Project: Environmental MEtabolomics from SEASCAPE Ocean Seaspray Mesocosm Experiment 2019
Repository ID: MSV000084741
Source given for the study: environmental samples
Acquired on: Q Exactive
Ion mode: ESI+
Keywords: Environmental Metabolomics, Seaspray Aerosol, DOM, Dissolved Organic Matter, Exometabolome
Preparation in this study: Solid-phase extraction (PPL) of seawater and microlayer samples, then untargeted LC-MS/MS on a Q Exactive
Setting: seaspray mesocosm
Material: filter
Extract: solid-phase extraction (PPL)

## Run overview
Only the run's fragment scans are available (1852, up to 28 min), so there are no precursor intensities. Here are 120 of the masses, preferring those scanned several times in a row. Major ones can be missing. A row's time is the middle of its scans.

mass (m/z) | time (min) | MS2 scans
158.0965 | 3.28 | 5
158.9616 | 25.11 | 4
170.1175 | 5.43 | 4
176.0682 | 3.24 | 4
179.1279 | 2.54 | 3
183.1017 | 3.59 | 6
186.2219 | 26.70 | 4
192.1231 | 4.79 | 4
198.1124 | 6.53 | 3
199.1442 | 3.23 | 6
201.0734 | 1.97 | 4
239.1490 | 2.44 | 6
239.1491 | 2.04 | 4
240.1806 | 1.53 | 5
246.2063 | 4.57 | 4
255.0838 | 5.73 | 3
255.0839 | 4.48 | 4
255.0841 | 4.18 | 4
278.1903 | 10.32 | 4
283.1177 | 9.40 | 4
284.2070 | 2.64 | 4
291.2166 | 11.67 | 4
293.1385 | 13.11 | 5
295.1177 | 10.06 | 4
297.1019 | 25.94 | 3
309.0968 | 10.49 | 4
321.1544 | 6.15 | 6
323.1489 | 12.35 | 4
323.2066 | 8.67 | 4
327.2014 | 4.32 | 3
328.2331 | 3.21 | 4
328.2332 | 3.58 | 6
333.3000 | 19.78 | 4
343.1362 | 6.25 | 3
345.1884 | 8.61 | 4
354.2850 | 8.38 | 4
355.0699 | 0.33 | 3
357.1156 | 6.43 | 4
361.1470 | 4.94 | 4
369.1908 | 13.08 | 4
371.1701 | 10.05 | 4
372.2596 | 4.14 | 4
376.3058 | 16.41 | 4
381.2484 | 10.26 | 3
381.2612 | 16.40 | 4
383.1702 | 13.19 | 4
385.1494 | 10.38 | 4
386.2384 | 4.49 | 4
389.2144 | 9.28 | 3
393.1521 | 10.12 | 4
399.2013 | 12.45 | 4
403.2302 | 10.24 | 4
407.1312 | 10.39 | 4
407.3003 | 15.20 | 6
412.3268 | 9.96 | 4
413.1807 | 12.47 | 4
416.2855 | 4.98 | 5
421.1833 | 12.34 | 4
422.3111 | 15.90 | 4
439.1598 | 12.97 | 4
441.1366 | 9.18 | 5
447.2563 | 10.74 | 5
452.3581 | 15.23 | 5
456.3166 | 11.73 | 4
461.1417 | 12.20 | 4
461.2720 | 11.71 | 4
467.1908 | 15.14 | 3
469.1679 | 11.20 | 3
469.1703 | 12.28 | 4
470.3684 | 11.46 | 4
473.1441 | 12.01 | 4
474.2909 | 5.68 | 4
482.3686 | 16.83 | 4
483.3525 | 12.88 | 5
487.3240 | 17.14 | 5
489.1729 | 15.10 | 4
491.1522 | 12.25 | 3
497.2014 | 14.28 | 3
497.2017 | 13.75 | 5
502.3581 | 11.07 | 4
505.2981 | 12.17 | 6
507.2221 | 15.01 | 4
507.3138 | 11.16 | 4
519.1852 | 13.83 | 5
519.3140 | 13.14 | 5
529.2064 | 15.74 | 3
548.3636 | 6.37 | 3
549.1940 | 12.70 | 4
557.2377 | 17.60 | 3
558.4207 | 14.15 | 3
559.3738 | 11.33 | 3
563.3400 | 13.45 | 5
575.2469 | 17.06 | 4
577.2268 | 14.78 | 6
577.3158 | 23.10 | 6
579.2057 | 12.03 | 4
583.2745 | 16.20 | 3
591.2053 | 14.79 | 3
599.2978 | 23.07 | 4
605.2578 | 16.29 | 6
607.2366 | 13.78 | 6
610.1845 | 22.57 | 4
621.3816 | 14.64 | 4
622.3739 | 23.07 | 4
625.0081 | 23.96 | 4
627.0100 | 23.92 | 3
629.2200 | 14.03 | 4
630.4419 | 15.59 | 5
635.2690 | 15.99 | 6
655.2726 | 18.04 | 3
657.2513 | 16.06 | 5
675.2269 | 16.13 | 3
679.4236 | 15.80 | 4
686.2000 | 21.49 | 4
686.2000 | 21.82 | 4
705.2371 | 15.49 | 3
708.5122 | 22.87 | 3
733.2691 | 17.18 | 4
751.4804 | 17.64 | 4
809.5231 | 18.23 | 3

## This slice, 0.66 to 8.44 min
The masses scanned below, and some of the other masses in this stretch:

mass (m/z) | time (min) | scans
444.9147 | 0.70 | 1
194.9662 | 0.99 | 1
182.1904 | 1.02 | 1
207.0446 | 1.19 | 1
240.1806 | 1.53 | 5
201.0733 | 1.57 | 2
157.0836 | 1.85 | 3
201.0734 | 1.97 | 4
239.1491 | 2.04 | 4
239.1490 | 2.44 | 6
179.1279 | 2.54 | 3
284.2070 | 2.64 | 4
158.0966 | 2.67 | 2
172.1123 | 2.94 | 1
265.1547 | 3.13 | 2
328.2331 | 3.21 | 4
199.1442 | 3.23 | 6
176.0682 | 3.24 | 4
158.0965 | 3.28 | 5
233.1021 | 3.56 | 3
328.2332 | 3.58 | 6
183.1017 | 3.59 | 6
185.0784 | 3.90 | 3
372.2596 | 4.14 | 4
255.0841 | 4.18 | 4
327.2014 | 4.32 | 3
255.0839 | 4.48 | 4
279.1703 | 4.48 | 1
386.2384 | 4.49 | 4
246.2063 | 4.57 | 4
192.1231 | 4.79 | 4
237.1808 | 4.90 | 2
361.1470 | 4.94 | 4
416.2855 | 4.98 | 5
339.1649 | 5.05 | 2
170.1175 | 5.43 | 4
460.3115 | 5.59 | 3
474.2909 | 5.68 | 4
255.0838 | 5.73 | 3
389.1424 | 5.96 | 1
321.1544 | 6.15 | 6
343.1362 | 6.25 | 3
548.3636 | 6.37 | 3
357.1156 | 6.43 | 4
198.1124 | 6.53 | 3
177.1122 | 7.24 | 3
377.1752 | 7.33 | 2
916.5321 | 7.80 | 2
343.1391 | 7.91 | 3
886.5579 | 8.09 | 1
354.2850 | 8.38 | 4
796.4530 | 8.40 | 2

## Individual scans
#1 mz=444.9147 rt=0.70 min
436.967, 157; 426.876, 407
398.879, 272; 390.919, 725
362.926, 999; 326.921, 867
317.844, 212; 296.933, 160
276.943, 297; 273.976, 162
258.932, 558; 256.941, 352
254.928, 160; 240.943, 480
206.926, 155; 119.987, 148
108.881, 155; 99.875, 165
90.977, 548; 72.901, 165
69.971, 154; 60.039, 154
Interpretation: Likely inorganic or metal-containing ion. (p = 0.65)

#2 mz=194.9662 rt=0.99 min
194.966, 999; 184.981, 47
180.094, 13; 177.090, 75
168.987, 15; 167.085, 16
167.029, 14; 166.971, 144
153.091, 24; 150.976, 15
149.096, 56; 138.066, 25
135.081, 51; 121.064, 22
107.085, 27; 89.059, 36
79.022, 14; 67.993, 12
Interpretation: Neutral losses: CO to 166.971, CO2 to 150.976.

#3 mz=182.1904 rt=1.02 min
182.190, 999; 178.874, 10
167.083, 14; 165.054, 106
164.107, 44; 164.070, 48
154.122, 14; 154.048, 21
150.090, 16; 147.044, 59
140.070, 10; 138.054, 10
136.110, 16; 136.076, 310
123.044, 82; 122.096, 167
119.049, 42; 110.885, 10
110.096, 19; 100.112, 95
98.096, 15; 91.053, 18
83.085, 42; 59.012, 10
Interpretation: Tentative composition C12H24N+.

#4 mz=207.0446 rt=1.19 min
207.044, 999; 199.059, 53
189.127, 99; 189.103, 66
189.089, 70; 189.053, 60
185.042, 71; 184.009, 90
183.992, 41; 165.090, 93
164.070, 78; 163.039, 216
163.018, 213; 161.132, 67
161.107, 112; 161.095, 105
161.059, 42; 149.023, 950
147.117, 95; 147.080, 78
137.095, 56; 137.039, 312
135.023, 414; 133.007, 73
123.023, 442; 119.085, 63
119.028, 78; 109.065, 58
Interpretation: Unassigned.

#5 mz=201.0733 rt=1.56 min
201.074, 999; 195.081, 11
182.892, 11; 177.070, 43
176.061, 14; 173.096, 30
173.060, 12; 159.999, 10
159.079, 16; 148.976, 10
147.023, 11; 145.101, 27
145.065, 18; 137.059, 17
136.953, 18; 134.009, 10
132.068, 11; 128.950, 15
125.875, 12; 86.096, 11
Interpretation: Not annotated.

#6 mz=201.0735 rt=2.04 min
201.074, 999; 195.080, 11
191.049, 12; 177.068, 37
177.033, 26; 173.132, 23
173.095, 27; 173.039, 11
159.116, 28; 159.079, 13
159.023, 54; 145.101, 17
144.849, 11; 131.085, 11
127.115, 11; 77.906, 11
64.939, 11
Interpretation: No confident match or formula.

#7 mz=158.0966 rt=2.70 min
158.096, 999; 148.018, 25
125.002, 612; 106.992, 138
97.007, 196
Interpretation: Tentative composition C11H12N+. This ion alone may not settle the call.

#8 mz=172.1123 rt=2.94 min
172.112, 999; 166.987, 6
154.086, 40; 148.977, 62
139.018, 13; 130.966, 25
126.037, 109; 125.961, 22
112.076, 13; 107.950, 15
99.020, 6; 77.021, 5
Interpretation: No confident match or formula.

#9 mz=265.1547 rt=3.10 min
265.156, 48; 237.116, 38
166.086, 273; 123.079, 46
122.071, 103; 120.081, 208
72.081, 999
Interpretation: Likely Valylphenylalanine, CC(C)C(N)C(=O)NC(Cc1ccccc1)C(=O)O or a close isomer (C14H20N2O3, [M+H]+). (p = 0.75). Class: Carboxylic acids and derivatives.
Fragment ions: m/z 72.081 C4H10N+ | m/z 120.081 C8H10N+ | m/z 166.086 C9H12NO2+ (loss of C5H9NO) | m/z 265.156 C14H21N2O3+ (precursor)

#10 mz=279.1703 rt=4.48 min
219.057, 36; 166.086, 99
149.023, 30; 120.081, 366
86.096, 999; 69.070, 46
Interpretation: [M+H]+ of C15H22N2O3; a weak lead is H-Leu-Phe-OH, CC(C)CC(N)C(=O)NC(Cc1ccccc1)C(=O)O or something close to it. (p = 0.53). Class: Carboxylic acids and derivatives.
Fragment ions: m/z 69.070 C5H9+ | m/z 86.096 C5H12N+ | m/z 120.081 C8H10N+ | m/z 166.086 C9H12NO2+

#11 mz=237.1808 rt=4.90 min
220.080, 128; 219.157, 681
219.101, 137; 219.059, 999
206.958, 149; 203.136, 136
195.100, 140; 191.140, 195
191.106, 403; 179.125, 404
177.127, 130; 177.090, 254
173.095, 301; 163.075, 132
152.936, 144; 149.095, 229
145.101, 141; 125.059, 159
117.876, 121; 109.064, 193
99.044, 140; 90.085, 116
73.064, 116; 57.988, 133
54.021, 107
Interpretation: Unknown.

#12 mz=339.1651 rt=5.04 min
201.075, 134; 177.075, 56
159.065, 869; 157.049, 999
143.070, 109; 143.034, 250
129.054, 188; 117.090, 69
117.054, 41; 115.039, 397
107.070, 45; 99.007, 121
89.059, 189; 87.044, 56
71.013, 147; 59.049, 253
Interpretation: Likely formula C14H26O9 ([M+H]+, ion C14H27O9+). This ion alone may not settle the call. (p = 0.82).
Fragment ions: m/z 59.049 C3H7O+ | m/z 71.013 C3H3O2+ | m/z 87.044 C4H7O2+ | m/z 89.059 C4H9O2+ | m/z 99.007 C4H3O3+ | m/z 107.070 C4H11O3+ | m/z 115.039 C5H7O3+ | m/z 117.054 C5H9O3+ | m/z 117.090 C6H13O2+ | m/z 129.054 C6H9O3+ | m/z 143.034 C6H7O4+ | m/z 143.070 C7H11O3+ | m/z 157.049 C7H9O4+ | m/z 159.065 C7H11O4+ | m/z 177.075 C7H13O5+

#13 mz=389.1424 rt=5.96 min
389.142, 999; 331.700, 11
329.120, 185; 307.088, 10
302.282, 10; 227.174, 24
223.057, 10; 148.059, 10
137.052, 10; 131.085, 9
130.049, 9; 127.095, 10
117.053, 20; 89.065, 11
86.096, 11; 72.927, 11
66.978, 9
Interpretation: Tentative composition C15H26NaO10+. This ion alone may not settle the call. (p = 0.75).
Fragment ions: m/z 66.978 CNaO2+ | m/z 131.085 C10H11+ | m/z 223.057 C9H12NaO5+ | m/z 329.120 C13H22NaO8+ (loss of C2H4O2) | m/z 389.142 C15H26NaO10+ (precursor)

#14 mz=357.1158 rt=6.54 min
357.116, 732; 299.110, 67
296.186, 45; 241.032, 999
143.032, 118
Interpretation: Likely formula C14H22O9 ([M+Na]+, ion C14H22NaO9+). (p = 0.96).
Fragment ions: m/z 143.032 C4H8NaO4+ | m/z 241.032 C8H10NaO7+ | m/z 299.110 C12H20NaO7+ (loss of C2H2O2) | m/z 357.116 C14H22NaO9+ (precursor)

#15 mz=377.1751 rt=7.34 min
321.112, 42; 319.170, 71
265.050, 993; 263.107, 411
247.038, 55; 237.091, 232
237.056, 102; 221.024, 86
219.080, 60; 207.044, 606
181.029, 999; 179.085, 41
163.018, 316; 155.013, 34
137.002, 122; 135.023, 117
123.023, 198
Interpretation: Formula candidates: C24H25O4+, score 0.81. Assuming C24H25O4+: peaks explained: 321.112 C20H17O4+, 319.170 C22H23O2+, 265.050 C16H9O4+, 263.107 C18H15O2+, 237.091 C16H13O2+, 219.080 C16H11O+, 179.085 C14H11+.

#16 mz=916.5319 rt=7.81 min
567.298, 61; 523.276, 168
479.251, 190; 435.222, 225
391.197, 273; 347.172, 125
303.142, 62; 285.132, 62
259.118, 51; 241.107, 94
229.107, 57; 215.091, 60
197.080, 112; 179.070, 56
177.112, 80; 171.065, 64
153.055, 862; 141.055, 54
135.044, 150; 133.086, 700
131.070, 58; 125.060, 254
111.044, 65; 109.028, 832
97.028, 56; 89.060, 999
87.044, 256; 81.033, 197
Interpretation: By mass alone: 153.055 C8H9O3+, 141.055 C7H9O3+, 133.086 C6H13O3+, 131.070 C6H11O3+, 125.060 C7H9O2+, 111.044 C6H7O2+, 109.028 C6H5O2+, 89.060 C4H9O2+, 87.044 C4H7O2+, 81.033 C5H5O+.

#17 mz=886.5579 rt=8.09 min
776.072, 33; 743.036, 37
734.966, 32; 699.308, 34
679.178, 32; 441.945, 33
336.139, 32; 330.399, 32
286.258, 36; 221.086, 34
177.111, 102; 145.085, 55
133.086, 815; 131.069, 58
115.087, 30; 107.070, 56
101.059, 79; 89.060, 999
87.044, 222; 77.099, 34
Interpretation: Tentative composition C39H84NO20+. (p = 0.65).
Possible structures for C39H80O20 [M+NH4]+ (probability): COCCOCCOCCOCCOCCOCCOCCOCCOCCOCCOCCOCCOCCOCCOCCOCCOCCOCCOCCO: 0.46 | none of these: 0.54
Fragment ions: m/z 87.044 C4H7O2+ | m/z 89.060 C4H9O2+ | m/z 101.059 C5H9O2+ | m/z 107.070 C4H11O3+ | m/z 131.069 C6H11O3+ | m/z 133.086 C6H13O3+ | m/z 145.085 C7H13O3+

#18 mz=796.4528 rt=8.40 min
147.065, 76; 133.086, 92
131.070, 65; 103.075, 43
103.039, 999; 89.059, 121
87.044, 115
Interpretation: By mass alone: 147.065 C6H11O4+, 133.086 C6H13O3+, 131.070 C6H11O3+, 103.039 C4H7O3+, 89.059 C4H9O2+, 87.044 C4H7O2+.

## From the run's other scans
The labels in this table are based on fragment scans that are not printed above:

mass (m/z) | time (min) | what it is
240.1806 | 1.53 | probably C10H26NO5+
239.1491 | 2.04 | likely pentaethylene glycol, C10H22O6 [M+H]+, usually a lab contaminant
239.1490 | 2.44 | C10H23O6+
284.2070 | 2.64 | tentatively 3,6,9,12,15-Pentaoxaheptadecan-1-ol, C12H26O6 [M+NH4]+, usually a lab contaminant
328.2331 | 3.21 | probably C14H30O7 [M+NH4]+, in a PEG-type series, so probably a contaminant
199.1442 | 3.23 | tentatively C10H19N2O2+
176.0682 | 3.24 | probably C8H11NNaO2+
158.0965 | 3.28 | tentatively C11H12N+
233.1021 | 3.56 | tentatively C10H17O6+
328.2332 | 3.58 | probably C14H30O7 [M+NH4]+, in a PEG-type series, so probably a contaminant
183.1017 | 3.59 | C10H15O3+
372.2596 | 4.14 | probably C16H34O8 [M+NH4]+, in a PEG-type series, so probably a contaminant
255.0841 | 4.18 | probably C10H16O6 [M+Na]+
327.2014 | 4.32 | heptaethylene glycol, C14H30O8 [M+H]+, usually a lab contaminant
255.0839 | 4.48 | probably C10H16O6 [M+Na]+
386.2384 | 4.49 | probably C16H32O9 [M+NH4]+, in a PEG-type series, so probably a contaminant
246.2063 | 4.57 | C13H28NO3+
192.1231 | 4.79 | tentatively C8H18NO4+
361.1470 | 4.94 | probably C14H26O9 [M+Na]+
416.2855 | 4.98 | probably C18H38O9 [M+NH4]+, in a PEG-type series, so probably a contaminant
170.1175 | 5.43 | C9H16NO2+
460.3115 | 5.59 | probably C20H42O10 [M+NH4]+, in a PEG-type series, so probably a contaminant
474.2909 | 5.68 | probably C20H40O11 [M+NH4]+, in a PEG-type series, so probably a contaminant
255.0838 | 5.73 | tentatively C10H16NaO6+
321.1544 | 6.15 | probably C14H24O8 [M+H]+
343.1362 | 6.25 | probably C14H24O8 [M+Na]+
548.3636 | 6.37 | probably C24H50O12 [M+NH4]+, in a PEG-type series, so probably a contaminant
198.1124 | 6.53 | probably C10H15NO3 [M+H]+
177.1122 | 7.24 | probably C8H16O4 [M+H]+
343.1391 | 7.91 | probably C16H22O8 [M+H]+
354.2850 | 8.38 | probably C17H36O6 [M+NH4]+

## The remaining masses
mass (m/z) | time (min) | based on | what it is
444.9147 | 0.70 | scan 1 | probably an inorganic or metal-containing ion
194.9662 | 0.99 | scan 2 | no label
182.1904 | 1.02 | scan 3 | tentatively C12H24N+
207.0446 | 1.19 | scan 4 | no label
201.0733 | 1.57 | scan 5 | no label
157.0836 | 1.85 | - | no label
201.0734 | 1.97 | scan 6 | no label
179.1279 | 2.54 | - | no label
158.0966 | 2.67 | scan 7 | tentatively C11H12N+
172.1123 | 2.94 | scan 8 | no label
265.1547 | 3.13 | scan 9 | likely Valylphenylalanine or an isomer, C14H20N2O3 [M+H]+
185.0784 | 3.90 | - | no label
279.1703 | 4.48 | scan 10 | tentatively H-Leu-Phe-OH or an isomer, C15H22N2O3 [M+H]+
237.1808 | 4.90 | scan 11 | no label
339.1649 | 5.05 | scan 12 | probably C14H26O9 [M+H]+
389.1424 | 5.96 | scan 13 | tentatively C15H26NaO10+
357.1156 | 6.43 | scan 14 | probably C14H22O9 [M+Na]+
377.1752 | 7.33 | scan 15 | no label
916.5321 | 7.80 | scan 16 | no label
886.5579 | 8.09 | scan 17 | tentatively C39H84NO20+
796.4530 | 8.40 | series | likely a PEG-type polymer or detergent, one of a series 44.026 Da apart in neutral mass